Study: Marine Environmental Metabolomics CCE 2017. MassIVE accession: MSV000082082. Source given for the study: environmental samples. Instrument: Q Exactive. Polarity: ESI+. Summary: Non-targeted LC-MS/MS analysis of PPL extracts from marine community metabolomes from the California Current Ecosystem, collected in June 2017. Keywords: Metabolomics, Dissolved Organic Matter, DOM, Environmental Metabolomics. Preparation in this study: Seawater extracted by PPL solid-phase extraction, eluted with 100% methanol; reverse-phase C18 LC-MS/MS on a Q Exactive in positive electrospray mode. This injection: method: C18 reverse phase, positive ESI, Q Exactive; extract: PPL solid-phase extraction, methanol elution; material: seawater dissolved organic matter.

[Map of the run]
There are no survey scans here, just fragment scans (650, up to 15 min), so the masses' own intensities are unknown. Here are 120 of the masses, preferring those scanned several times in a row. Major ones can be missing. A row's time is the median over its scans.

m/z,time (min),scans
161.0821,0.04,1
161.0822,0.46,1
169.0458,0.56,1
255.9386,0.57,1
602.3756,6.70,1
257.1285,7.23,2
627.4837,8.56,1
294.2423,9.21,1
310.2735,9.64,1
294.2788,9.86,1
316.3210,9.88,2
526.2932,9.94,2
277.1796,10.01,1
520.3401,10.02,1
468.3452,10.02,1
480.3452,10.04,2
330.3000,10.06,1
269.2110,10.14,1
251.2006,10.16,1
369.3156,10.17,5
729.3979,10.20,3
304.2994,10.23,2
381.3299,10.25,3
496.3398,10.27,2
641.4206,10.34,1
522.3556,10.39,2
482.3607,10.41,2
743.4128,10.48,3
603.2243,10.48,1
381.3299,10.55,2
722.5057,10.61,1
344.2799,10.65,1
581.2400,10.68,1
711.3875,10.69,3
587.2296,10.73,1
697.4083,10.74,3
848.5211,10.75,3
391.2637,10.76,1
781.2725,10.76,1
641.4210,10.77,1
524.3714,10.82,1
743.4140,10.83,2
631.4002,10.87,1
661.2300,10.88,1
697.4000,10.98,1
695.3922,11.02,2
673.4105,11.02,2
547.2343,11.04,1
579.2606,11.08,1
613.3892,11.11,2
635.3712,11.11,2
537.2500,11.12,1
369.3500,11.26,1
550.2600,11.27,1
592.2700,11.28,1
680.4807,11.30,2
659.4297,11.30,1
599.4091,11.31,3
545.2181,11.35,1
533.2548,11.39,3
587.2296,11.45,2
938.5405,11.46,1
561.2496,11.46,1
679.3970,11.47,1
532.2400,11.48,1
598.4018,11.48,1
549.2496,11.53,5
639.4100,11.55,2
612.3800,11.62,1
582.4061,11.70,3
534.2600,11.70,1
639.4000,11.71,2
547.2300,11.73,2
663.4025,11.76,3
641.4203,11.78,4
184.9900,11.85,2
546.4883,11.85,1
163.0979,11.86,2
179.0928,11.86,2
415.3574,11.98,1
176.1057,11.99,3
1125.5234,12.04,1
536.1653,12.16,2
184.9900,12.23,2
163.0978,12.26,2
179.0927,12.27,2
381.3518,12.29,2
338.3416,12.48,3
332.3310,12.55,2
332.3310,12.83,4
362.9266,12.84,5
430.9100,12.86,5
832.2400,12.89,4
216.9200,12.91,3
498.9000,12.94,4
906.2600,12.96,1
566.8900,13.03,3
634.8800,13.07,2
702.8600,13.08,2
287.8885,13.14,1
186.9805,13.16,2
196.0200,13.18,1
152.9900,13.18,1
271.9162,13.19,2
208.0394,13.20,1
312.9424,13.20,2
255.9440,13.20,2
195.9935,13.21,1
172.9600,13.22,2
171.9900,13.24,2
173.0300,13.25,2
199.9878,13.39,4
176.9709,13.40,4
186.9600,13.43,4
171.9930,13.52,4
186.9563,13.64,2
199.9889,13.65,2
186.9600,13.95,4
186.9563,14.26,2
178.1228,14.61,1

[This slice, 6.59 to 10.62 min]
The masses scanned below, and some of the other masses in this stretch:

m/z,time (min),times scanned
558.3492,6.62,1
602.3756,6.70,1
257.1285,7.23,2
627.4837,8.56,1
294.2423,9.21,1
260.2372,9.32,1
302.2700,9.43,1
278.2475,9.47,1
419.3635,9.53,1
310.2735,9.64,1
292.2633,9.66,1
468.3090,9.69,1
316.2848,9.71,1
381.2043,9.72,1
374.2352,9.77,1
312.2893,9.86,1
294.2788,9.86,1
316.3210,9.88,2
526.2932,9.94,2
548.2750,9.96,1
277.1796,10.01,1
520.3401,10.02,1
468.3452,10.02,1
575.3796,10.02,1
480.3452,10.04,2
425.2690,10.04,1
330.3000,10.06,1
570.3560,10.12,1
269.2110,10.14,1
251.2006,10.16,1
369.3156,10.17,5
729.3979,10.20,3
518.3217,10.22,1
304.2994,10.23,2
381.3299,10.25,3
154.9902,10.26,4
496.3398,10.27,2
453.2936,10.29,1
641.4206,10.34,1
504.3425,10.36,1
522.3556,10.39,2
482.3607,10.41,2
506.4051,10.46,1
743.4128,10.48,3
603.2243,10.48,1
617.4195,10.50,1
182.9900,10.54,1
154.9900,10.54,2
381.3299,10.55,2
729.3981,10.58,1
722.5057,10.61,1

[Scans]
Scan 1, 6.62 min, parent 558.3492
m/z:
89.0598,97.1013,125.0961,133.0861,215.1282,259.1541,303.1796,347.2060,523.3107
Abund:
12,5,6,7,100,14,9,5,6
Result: Likely formula C25H48O12 ([M+NH4]+, ion C25H52NO12+). Confidence 1.00.
Annotated peaks: 89.0598 C4H9O2+; 97.1013 C7H13+; 125.0961 C8H13O+; 133.0861 C6H13O3+; 215.1282 C11H19O4+; 259.1541 C13H23O5+; 303.1796 C15H27O6+; 523.3107 C25H47O11+
Possible structures for C25H48O12 [M+NH4]+ (probability): O=C(O)CCCCCCCC(=O)OCCOCCOCCOCCOCCOCCOCCOCCO (in silico) (13%); O=C(CCCCCCCC(=O)OCCOCCOCCOCCO)OCCOCCOCCOCCO (in silico) (9%); none of these (78%)

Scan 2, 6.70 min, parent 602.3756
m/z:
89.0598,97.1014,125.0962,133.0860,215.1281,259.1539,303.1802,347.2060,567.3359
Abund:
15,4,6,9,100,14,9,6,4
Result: Likely formula C27H52O13 ([M+NH4]+, ion C27H56NO13+). Confidence 0.98.
Annotated peaks: 89.0598 C4H9O2+; 97.1014 C7H13+; 125.0962 C8H13O+; 133.0860 C6H13O3+; 215.1281 C11H19O4+; 259.1539 C13H23O5+; 303.1802 C15H27O6+; 567.3359 C27H51O12+
Possible structures for C27H52O13 [M+NH4]+ (probability): O=C(O)CCCCCCCC(=O)OCCOCCOCCOCCOCCOCCOCCOCCOCCO (in silico) (15%); O=C(CCCCCCCC(=O)OCCOCCOCCOCCOCCO)OCCOCCOCCOCCO (in silico) (7%); none of these (78%)

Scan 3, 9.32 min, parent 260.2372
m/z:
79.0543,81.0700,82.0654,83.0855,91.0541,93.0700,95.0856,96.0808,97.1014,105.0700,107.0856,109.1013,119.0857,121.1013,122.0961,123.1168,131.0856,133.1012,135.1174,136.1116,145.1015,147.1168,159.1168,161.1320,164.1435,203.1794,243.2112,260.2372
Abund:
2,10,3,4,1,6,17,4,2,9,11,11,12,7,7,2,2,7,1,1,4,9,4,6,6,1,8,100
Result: Likely formula C18H29N ([M+H]+, ion C18H30N+). Confidence 0.76.
Annotated peaks: 79.0543 C6H7+; 81.0700 C6H9+; 82.0654 C5H8N+; 83.0855 C6H11+; 91.0541 C7H7+; 93.0700 C7H9+; 95.0856 C7H11+; 96.0808 C6H10N+; 97.1014 C7H13+; 105.0700 C8H9+; 107.0856 C8H11+; 109.1013 C8H13+; 119.0857 C9H11+; 121.1013 C9H13+; 122.0961 C8H12N+; 123.1168 C9H15+; 131.0856 C10H11+; 133.1012 C10H13+; 135.1174 C10H15+; 136.1116 C9H14N+; 145.1015 C11H13+; 147.1168 C11H15+; 159.1168 C12H15+; 161.1320 C12H17+; 164.1435 C11H18N+; 203.1794 C15H23+; 243.2112 C18H27+; 260.2372 C18H30N+ (precursor)

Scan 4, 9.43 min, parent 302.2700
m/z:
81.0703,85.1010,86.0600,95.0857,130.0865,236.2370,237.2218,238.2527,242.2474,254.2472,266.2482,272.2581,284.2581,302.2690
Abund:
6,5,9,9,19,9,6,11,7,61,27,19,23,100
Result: Ion formula probably C17H36NO3+. Confidence 0.75.
Annotated peaks: 81.0703 C6H9+; 85.1010 C6H13+; 86.0600 C4H8NO+; 95.0857 C7H11+; 130.0865 C6H12NO2+; 236.2370 C16H30N+; 237.2218 C16H29O+; 238.2527 C16H32N+; 242.2474 C15H32NO+; 254.2472 C16H32NO+; 266.2482 C17H32NO+; 272.2581 C16H34NO2+; 284.2581 C17H34NO2+; 302.2690 C17H36NO3+ (precursor)

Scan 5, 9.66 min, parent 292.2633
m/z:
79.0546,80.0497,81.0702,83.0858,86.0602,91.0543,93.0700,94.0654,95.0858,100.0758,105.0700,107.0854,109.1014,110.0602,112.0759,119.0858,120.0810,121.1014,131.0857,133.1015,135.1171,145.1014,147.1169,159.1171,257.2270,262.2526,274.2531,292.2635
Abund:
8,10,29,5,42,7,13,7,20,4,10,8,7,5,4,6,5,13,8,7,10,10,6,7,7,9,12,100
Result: Ion formula C19H34NO+; adduct and structure open. Confidence 0.92.
Annotated peaks: 79.0546 C6H7+; 80.0497 C5H6N+; 81.0702 C6H9+; 83.0858 C6H11+; 86.0602 C4H8NO+; 91.0543 C7H7+; 93.0700 C7H9+; 94.0654 C6H8N+; 95.0858 C7H11+; 100.0758 C5H10NO+; 105.0700 C8H9+; 107.0854 C8H11+; 109.1014 C8H13+; 110.0602 C6H8NO+; 112.0759 C6H10NO+; 119.0858 C9H11+; 120.0810 C8H10N+; 121.1014 C9H13+; 131.0857 C10H11+; 133.1015 C10H13+; 135.1171 C10H15+; 145.1014 C11H13+; 147.1169 C11H15+; 159.1171 C12H15+; 257.2270 C19H29+; 262.2526 C18H32N+; 274.2531 C19H32N+; 292.2635 C19H34NO+ (precursor)

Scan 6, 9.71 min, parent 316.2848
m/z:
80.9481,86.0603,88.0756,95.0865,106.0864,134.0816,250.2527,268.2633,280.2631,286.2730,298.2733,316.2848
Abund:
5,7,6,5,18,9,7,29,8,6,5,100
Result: Ion formula C18H38NO3+; adduct and structure open. Confidence 0.96.
Annotated peaks: 86.0603 C4H8NO+; 88.0756 C4H10NO+; 95.0865 C7H11+; 106.0864 C4H12NO2+; 134.0816 C5H12NO3+; 250.2527 C17H32N+; 268.2633 C17H34NO+; 280.2631 C18H34NO+; 298.2733 C18H36NO2+; 316.2848 C18H38NO3+ (precursor)

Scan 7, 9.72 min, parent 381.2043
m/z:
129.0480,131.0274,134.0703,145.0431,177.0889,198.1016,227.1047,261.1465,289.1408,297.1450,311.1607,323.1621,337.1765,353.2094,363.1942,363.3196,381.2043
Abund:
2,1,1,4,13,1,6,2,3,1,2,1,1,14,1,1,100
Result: Likely formula C22H30O4 ([M+Na]+, ion C22H30NaO4+). Confidence 0.90.
Annotated peaks: 177.0889 C9H14NaO2+; 227.1047 C13H16NaO2+; 261.1465 C14H22NaO3+; 289.1408 C15H22NaO4+; 323.1621 C19H24NaO3+; 337.1765 C20H26NaO3+; 353.2094 C21H30NaO3+; 363.1942 C22H28NaO3+; 381.2043 C22H30NaO4+ (precursor)
Possible structures for C22H30O4 [M+Na]+ (probability): CC(C=CC=C(C)C(=O)CC12OC1(C)CC(O)CC2(C)C)=CC=CC=O (in silico) (17%); none of these (83%)

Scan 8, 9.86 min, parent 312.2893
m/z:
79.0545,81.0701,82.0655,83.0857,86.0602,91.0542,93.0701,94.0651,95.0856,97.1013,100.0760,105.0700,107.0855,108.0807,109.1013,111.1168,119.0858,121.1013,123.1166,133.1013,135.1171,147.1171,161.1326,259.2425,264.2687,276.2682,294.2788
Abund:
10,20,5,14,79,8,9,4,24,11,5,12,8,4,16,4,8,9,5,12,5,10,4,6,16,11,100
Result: A weak lead: SPB 19:2;O2, C19H37NO2, [M+H]+. Confidence 0.86.
Annotated peaks: 79.0545 C6H7+; 81.0701 C6H9+; 82.0655 C5H8N+; 83.0857 C6H11+; 86.0602 C4H8NO+; 91.0542 C7H7+; 93.0701 C7H9+; 94.0651 C6H8N+; 95.0856 C7H11+; 97.1013 C7H13+; 100.0760 C5H10NO+; 105.0700 C8H9+; 107.0855 C8H11+; 108.0807 C7H10N+; 109.1013 C8H13+; 111.1168 C8H15+; 119.0858 C9H11+; 121.1013 C9H13+; 123.1166 C9H15+; 133.1013 C10H13+; 135.1171 C10H15+; 147.1171 C11H15+; 161.1326 C12H17+; 259.2425 C19H31+; 264.2687 C18H34N+; 276.2682 C19H34N+; 294.2788 C19H36NO+

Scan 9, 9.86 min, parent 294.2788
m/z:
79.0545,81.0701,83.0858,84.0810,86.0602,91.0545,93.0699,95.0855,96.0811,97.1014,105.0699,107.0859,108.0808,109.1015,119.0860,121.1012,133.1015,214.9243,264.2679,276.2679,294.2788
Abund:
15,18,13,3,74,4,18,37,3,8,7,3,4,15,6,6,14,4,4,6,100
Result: Elutes with scan 8, and the two masses fit one molecule, C19H37NO2, as [M+H]+ there and [M+H-H2O]+ here. That would make the ion C19H36NO+.
Annotated peaks: 79.0545 C6H7+; 81.0701 C6H9+; 83.0858 C6H11+; 84.0810 C5H10N+; 86.0602 C4H8NO+; 91.0545 C7H7+; 93.0699 C7H9+; 95.0855 C7H11+; 96.0811 C6H10N+; 97.1014 C7H13+; 105.0699 C8H9+; 107.0859 C8H11+; 108.0808 C7H10N+; 109.1015 C8H13+; 119.0860 C9H11+; 121.1012 C9H13+; 133.1015 C10H13+; 264.2679 C18H34N+; 276.2679 C19H34N+; 294.2788 C19H36NO+ (precursor)

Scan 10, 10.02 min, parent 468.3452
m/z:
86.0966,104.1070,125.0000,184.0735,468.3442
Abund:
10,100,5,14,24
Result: Probably LPC O-15:0, C23H50NO6P, as [M+H]+. Confidence 0.83.
Annotated peaks: 86.0966 C5H12N+; 104.1070 C5H14NO+; 125.0000 C2H6O4P+; 184.0735 C5H15NO4P+; 468.3442 C23H51NO6P+ (precursor)

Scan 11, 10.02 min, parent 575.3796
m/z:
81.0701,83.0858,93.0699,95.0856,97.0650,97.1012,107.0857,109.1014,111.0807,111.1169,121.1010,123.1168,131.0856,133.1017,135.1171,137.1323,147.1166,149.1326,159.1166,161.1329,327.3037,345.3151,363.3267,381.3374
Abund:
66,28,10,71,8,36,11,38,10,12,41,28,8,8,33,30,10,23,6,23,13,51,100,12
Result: Ion formula probably C30H55O10+. Confidence 0.74.
Annotated peaks: 81.0701 C6H9+; 83.0858 C6H11+; 93.0699 C7H9+; 95.0856 C7H11+; 97.0650 C6H9O+; 97.1012 C7H13+; 107.0857 C8H11+; 109.1014 C8H13+; 111.0807 C7H11O+; 111.1169 C8H15+; 121.1010 C9H13+; 123.1168 C9H15+; 131.0856 C10H11+; 133.1017 C10H13+; 135.1171 C10H15+; 137.1323 C10H17+; 147.1166 C11H15+; 149.1326 C11H17+; 159.1166 C12H15+; 161.1329 C12H17+; 345.3151 C24H41O+; 363.3267 C24H43O2+; 381.3374 C24H45O3+

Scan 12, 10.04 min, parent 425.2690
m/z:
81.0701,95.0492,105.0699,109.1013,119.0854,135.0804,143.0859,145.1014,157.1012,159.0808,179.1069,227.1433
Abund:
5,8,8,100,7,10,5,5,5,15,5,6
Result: Tentatively Apo-10a(2)-fucoxanthinal, CC(C=CC=O)=CC=CC=C(C)C=CC=C(C)C(=O)CC12OC1(C)CC(O)CC2(C)C or a related isomer (C27H36O4, [M+H]+). Confidence 0.51. Class: Prenol lipids.
Annotated peaks: 81.0701 C6H9+; 95.0492 C6H7O+; 105.0699 C8H9+; 109.1013 C8H13+; 119.0854 C9H11+; 135.0804 C9H11O+; 143.0859 C11H11+; 145.1014 C11H13+; 157.1012 C12H13+; 159.0808 C11H11O+; 179.1069 C11H15O2+; 227.1433 C16H19O+
Possible structures for C27H36O4 [M+H]+ (probability): Apo-10a(2)-fucoxanthinal, CC(C=CC=O)=CC=CC=C(C)C=CC=C(C)C(=O)CC12OC1(C)CC(O)CC2(C)C (40%); CC(C=CC=O)=CC=CC=C(C)C=CC=C(C)C(=O)CC(=O)C1(C)CC(O)CC1(C)C (in silico) (5%); none of these (55%)

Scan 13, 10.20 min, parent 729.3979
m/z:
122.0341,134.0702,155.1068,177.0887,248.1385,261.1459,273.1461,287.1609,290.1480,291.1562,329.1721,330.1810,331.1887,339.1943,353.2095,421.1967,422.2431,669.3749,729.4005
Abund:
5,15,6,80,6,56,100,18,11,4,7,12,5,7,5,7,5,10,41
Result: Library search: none. Tentative formulas, best first: C42H58NaO9+ 0.22. Low-mass fragments fit 155.1068 C9H15O2+.

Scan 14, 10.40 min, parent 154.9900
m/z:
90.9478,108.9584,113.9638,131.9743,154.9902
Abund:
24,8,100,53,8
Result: Reads as inorganic or metal-containing ion. Confidence 0.80.

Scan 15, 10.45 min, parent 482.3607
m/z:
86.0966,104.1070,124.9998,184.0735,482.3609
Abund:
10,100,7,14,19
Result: Probably LPC O-16:0, C24H52NO6P, as [M+H]+. Confidence 0.84.
Annotated peaks: 86.0966 C5H12N+; 104.1070 C5H14NO+; 124.9998 C2H6O4P+; 184.0735 C5H15NO4P+; 482.3609 C24H53NO6P+ (precursor)

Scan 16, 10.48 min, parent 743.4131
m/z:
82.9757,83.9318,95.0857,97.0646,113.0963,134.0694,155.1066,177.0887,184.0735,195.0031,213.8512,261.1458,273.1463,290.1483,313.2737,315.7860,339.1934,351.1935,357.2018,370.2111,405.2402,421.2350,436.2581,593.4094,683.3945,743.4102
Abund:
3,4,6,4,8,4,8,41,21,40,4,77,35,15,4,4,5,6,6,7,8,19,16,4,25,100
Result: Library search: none. No confident formula. Neutral losses: C2H4O2 to 683.3945. Low-mass fragments fit 155.1066 C9H15O2+, 113.0963 C7H13O+, 95.0857 C7H11+.

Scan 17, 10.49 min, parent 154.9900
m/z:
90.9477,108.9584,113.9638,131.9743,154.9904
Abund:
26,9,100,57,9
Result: Reads as inorganic or metal-containing ion. Confidence 0.80.

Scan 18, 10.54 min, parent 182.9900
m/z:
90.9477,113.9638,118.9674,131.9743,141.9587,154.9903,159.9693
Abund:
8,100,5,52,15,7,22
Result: Reads as inorganic or metal-containing ion. Confidence 0.80.

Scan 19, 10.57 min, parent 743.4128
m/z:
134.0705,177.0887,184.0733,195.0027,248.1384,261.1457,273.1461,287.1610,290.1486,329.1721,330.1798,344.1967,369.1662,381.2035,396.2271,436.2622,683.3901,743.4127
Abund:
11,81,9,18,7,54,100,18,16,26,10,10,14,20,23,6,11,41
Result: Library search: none. Tentative formulas, best first: C43H60NaO9+ 0.19. Neutral losses: C2H4O2 to 683.3901.

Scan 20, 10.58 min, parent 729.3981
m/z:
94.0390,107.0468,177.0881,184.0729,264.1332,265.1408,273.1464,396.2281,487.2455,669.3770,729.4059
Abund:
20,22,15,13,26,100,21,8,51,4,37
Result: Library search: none. Tentative formulas, best first: C42H58NaO9+ 0.47.

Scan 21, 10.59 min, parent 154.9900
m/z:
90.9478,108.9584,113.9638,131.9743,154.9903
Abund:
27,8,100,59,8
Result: Reads as inorganic or metal-containing ion. Confidence 0.80.

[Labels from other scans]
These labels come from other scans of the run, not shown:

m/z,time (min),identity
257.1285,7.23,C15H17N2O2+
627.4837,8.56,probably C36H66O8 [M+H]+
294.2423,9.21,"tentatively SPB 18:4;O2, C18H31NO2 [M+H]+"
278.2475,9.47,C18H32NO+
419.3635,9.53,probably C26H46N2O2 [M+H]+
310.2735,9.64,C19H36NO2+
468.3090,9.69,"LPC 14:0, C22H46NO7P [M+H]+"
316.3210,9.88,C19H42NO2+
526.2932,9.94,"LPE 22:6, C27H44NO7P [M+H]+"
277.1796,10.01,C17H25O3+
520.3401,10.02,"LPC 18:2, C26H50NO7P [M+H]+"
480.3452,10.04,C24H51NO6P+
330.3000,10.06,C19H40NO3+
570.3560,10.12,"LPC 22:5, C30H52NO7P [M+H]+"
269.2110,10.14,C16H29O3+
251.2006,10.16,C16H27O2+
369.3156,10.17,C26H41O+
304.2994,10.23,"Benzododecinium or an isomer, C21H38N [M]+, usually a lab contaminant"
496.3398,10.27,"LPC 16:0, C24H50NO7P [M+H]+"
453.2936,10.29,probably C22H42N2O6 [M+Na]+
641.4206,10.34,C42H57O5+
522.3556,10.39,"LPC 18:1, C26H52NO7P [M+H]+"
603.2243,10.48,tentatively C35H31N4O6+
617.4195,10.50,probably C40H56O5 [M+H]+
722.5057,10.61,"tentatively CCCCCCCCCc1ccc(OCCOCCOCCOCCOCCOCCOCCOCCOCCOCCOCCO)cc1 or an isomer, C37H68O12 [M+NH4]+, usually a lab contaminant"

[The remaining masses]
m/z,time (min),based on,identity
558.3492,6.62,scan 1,probably C25H48O12 [M+NH4]+
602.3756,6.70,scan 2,probably C27H52O13 [M+NH4]+
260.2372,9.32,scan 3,probably C18H29N [M+H]+
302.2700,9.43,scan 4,tentatively C17H36NO3+
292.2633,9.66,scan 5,C19H34NO+
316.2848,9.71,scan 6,C18H38NO3+
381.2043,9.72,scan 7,probably C22H30O4 [M+Na]+
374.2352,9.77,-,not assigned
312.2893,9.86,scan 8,"tentatively SPB 19:2;O2, C19H37NO2 [M+H]+"
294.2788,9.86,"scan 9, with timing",probably [M+H-H2O]+ of the molecule that gives 312.2893 (tentatively SPB 19:2;O2)
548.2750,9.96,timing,probably [M+Na]+ of the molecule that gives 526.2932 (LPE 22:6)
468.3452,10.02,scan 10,"likely LPC O-15:0, C23H50NO6P [M+H]+"
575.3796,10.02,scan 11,tentatively C30H55O10+
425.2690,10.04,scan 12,"tentatively Apo-10a(2)-fucoxanthinal or an isomer, C27H36O4 [M+H]+"
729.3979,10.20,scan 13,not assigned
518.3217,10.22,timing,probably [M+Na]+ of the molecule that gives 496.3398 (LPC 16:0)
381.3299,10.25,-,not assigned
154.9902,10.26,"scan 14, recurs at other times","probably an inorganic or metal-containing ion (perhaps background, or a peak's tail)"
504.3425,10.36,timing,probably [M+Na]+ of the molecule that gives 482.3607 (likely LPC O-16:0)
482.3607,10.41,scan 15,"likely LPC O-16:0, C24H52NO6P [M+H]+"
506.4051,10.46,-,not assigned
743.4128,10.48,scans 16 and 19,not assigned
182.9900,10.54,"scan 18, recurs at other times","probably an inorganic or metal-containing ion (perhaps background, or a peak's tail)"
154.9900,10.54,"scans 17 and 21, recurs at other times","probably an inorganic or metal-containing ion (perhaps background, or a peak's tail)"
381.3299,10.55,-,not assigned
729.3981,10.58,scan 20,not assigned

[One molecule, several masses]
- At 9.86 min, 2 masses probably come from one molecule, tentatively SPB 19:2;O2 (C19H37NO2): 312.2893 [M+H]+ and 294.2788 [M+H-H2O]+.
- At 9.94 min, 2 masses probably come from one molecule, LPE 22:6 (C27H44NO7P): 526.2932 [M+H]+ and 548.2750 [M+Na]+.
- At 10.27 min, 2 masses probably come from one molecule, LPC 16:0 (C24H50NO7P): 496.3398 [M+H]+ and 518.3217 [M+Na]+.
- At 10.41 min, 2 masses probably come from one molecule, likely LPC O-16:0 (C24H52NO6P): 482.3607 [M+H]+ and 504.3425 [M+Na]+.